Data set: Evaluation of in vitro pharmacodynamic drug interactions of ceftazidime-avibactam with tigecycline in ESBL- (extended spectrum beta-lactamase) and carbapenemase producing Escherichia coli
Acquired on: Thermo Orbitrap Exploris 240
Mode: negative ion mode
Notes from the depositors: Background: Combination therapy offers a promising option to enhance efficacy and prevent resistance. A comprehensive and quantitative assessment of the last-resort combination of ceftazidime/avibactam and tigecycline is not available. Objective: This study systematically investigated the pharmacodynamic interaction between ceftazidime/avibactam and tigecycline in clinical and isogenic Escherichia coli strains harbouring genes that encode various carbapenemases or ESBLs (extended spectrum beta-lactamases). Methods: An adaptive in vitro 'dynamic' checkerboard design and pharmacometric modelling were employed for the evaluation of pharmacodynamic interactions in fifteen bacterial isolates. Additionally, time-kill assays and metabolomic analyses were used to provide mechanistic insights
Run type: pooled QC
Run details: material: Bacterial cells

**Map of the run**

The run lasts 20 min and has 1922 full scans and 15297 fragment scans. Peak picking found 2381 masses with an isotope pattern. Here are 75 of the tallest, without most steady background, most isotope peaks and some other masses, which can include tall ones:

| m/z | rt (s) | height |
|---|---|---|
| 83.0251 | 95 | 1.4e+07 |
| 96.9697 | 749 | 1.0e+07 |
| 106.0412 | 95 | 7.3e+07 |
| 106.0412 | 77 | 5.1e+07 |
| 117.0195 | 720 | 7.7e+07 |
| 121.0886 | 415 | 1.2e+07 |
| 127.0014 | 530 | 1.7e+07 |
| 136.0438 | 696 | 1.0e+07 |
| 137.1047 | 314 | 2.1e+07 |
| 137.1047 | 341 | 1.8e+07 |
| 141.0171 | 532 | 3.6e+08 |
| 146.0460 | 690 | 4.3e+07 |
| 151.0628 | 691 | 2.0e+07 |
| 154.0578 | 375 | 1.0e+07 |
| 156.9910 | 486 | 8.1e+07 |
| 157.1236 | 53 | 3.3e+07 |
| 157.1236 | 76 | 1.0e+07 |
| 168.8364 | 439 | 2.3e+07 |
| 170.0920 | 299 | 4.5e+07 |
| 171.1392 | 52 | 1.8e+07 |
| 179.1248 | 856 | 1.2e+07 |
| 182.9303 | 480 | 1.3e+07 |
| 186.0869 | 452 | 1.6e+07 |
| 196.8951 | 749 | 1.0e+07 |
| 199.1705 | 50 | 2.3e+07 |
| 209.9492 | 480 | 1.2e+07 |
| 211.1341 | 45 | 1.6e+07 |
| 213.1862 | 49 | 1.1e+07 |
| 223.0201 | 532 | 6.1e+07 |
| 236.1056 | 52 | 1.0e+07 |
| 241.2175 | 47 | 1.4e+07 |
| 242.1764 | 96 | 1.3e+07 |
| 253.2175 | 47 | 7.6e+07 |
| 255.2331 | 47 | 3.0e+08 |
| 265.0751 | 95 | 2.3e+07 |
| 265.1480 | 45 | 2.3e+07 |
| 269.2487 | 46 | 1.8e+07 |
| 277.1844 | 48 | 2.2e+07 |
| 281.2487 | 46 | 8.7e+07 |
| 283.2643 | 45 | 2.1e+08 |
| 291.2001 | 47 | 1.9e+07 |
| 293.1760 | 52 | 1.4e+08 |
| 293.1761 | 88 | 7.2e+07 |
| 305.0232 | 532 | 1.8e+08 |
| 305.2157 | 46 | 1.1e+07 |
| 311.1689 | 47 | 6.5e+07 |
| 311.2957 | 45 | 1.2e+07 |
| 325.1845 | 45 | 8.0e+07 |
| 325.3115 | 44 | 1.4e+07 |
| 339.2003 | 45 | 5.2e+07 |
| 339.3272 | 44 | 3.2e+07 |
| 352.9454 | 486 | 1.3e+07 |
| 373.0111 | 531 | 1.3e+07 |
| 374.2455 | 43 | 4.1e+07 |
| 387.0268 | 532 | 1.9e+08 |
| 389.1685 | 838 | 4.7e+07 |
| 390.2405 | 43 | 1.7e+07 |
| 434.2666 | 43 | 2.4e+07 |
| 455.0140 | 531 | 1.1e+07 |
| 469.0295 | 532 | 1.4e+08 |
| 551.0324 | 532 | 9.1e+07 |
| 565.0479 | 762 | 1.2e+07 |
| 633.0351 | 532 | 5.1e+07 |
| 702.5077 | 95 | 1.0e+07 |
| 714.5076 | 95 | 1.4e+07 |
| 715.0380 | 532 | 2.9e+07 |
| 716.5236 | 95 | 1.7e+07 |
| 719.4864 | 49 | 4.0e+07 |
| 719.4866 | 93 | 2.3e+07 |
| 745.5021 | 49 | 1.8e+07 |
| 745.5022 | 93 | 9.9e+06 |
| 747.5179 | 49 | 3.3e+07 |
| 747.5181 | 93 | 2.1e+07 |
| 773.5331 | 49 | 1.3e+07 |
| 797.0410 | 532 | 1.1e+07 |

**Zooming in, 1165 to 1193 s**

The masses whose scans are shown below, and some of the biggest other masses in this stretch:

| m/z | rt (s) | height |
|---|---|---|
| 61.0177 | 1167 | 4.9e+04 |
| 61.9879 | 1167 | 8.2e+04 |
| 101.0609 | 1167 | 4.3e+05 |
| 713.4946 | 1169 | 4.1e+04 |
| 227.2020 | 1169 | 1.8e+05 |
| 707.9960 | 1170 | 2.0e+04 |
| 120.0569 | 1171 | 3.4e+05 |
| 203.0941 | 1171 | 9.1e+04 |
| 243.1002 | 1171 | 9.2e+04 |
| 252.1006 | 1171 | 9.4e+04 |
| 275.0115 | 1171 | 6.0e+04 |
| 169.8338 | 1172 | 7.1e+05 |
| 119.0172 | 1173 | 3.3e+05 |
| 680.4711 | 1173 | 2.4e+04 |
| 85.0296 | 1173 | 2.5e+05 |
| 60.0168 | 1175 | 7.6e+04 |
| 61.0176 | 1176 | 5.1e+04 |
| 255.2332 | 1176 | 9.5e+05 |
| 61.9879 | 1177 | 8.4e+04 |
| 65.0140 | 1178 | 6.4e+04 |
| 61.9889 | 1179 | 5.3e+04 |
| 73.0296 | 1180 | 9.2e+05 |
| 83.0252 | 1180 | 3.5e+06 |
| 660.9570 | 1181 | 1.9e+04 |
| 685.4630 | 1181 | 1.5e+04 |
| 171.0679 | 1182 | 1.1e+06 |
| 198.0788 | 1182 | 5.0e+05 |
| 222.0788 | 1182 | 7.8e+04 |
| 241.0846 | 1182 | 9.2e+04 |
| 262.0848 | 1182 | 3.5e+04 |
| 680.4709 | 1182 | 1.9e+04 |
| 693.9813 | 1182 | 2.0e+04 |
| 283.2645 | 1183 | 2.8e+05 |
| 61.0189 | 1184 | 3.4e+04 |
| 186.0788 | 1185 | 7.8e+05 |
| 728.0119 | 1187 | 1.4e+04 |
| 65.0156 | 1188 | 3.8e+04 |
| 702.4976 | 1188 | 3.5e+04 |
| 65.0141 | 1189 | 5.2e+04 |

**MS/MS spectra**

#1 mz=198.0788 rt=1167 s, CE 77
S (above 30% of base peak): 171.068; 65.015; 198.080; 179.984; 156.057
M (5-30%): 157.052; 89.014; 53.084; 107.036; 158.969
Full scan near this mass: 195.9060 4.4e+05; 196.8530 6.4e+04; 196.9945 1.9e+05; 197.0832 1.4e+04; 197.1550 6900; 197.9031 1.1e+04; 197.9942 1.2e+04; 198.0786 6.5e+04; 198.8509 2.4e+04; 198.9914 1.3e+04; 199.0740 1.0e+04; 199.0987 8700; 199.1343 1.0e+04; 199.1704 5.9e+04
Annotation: Likely formula C10H9N5 ([M-H]-, ion C10H8N5-). Estimated probability 0.95.
Peaks: 198.080: precursor; 171.068: C9H7N4- (loss of HCN); 157.052: C8H5N4- (loss of C2H3N); 156.057: C9H6N3- (loss of CH2N2); 107.036: C4H3N4- (loss of C6H5N); 65.015: C3HN2-

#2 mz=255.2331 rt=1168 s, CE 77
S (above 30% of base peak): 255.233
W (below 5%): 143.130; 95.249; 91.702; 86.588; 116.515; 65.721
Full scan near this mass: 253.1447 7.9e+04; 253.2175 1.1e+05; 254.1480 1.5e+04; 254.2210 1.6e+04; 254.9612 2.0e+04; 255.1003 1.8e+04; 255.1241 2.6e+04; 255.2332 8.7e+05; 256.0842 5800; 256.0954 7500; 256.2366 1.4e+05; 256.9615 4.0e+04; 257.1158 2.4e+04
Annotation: Composition C16H31O2-; not identified further. A better scan would help confirm this.

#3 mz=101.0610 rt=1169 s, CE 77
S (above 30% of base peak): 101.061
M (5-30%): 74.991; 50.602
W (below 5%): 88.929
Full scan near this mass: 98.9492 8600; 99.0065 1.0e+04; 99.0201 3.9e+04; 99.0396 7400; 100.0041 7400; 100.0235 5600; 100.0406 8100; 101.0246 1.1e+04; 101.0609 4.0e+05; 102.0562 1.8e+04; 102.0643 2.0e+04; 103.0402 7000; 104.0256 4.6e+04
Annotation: Best ion formula, uncertain: C5H9O2-. A better scan would help confirm this.

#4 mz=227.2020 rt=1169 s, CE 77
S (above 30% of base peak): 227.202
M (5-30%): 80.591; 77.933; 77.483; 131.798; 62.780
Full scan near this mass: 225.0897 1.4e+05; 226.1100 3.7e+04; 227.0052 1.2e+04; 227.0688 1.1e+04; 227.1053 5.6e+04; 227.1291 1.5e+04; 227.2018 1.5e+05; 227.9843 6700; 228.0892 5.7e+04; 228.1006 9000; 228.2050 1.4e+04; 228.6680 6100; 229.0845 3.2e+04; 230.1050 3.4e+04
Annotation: Best ion formula, uncertain: C14H27O2-. A better scan would help confirm this.

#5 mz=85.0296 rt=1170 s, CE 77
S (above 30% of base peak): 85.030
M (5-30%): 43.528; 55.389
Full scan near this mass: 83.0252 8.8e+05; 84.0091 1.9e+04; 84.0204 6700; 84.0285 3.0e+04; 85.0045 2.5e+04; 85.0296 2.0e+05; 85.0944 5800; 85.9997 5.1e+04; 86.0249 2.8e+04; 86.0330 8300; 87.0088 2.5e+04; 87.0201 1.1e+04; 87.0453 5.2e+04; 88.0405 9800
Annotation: Best ion formula, uncertain: C4H5O2-. A better scan would help confirm this.

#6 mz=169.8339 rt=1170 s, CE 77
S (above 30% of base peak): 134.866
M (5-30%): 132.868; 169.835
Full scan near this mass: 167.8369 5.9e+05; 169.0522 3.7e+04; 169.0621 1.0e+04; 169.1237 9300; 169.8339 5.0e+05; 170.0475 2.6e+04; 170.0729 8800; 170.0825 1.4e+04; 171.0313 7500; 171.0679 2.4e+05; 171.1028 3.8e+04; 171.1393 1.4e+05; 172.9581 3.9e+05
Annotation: Likely inorganic or metal-containing ion. A better scan would help confirm this. Estimated probability 0.78.

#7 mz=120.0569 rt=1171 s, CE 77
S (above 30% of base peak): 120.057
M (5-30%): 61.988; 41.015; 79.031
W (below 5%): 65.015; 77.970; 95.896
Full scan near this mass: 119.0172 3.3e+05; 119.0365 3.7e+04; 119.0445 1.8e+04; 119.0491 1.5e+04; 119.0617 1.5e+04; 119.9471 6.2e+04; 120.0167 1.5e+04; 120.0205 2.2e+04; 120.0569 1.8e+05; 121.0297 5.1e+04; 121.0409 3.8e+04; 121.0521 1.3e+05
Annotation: Composition C6H6N3-; not identified further.

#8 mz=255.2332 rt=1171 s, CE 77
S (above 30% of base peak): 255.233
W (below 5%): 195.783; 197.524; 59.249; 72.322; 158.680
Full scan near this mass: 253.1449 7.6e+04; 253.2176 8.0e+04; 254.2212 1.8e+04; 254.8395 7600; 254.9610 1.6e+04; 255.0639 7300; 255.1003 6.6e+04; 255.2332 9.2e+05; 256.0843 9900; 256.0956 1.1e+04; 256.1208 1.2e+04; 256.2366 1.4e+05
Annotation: Best ion formula, uncertain: C16H31O2-. A better scan would help confirm this.

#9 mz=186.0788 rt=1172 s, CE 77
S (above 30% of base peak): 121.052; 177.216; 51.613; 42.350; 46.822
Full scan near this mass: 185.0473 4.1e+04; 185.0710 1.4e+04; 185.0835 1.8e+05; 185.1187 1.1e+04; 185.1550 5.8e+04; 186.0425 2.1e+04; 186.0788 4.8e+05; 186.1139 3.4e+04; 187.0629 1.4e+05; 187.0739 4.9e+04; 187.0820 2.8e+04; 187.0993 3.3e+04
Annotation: Composition C9H8N5-; not identified further. A better scan would help confirm this. Some main peaks are unassigned, so the spectrum may be mixed.

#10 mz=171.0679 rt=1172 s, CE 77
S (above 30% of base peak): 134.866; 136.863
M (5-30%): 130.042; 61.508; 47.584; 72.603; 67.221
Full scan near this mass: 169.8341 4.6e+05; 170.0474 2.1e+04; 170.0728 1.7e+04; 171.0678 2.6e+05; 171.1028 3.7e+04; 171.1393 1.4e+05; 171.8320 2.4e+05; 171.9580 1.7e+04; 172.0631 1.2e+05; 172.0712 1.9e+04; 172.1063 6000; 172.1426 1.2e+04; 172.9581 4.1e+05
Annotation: Composition C9H7N4-; not identified further. A better scan would help confirm this. Some main peaks are unassigned, so the spectrum may be mixed.

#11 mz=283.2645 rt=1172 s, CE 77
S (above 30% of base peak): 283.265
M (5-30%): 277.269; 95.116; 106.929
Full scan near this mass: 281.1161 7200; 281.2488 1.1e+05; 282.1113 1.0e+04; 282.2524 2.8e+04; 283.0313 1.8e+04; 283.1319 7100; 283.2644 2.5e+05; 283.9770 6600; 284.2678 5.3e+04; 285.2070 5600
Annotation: Composition C18H35O2-; not identified further.

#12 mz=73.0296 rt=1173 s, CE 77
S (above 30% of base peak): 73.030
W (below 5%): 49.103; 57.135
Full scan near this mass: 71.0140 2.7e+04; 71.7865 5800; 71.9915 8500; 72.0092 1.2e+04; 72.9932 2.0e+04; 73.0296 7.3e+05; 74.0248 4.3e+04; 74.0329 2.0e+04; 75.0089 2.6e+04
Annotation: Composition C3H5O2-; not identified further. A better scan would help confirm this.

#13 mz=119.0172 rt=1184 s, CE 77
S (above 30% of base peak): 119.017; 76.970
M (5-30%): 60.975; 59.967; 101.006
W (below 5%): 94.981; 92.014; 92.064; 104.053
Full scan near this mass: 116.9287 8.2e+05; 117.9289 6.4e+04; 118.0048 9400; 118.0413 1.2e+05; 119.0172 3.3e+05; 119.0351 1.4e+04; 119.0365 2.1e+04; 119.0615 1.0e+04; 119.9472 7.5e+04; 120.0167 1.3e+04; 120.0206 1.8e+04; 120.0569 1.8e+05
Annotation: Best ion formula, uncertain: C4H7O2S-. Estimated probability 0.51. Class: Sulfonyls.
Peaks: 119.017: precursor; 101.006: C4H5OS- (loss of H2O); 76.970: CHO2S- (loss of C3H6); 60.975: CHOS- (loss of C3H6O)

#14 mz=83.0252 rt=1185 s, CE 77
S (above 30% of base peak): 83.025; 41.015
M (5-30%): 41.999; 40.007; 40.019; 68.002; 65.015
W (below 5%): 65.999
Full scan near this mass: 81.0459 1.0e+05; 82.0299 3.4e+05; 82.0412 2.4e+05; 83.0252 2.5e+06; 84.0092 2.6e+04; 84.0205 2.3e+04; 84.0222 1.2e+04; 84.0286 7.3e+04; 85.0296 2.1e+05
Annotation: Composition C3H3N2O-; not identified further. Estimated probability 1.00.
Peaks: 83.025: precursor; 68.002: C2N2O-•; 65.999: C3NO- (loss of NH3); 65.015: C3HN2- (loss of H2O); 41.999: CNO- (loss of C2H3N); 40.019: C2H2N- (loss of HNCO)

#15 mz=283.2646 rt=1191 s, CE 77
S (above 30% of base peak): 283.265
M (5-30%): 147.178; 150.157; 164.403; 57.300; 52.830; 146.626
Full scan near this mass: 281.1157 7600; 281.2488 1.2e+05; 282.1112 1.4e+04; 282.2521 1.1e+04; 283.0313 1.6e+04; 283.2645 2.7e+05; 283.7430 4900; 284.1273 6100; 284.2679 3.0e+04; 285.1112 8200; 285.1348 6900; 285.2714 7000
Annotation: Composition C18H35O2-; not identified further. A better scan would help confirm this.

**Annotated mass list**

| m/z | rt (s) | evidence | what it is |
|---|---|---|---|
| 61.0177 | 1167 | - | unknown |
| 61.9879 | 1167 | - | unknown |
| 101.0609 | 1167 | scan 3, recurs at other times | tentatively C5H9O2- (perhaps background, or a peak's tail) |
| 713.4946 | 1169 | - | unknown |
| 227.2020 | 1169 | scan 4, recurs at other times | tentatively C14H27O2- (perhaps background, or a peak's tail) |
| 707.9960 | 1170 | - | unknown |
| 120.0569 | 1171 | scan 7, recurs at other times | probably C6H6N3- (perhaps background, or a peak's tail) |
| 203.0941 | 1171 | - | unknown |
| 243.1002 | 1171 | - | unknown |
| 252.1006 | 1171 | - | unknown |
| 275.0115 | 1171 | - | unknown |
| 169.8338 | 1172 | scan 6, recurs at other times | probably an inorganic or metal-containing ion (perhaps background, or a peak's tail) |
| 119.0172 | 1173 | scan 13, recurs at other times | tentatively C4H7O2S- (perhaps background, or a peak's tail) |
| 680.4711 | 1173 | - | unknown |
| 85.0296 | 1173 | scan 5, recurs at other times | tentatively C4H5O2- (perhaps background, or a peak's tail) |
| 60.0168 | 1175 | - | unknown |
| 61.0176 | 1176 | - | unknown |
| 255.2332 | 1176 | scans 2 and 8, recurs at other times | probably C16H31O2- (perhaps background, or a peak's tail) |
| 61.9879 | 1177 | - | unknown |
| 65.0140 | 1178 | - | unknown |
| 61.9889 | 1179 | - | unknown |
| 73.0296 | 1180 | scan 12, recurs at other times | probably C3H5O2- (perhaps background, or a peak's tail) |
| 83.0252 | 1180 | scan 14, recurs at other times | C3H3N2O- (perhaps background, or a peak's tail) |
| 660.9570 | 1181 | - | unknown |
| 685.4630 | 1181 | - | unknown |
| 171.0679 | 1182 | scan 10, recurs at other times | probably C9H7N4- (the spectrum may be mixed) (perhaps background, or a peak's tail) |
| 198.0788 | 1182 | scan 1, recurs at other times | probably C10H9N5 [M-H]- (perhaps background, or a peak's tail) |
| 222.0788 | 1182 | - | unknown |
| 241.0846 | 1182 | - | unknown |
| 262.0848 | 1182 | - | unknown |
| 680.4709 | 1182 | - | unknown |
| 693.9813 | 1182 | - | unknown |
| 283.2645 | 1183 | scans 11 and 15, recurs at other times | probably C18H35O2- (perhaps background, or a peak's tail) |
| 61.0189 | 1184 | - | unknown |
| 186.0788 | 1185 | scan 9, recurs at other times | probably C9H8N5- (the spectrum may be mixed) (perhaps background, or a peak's tail) |
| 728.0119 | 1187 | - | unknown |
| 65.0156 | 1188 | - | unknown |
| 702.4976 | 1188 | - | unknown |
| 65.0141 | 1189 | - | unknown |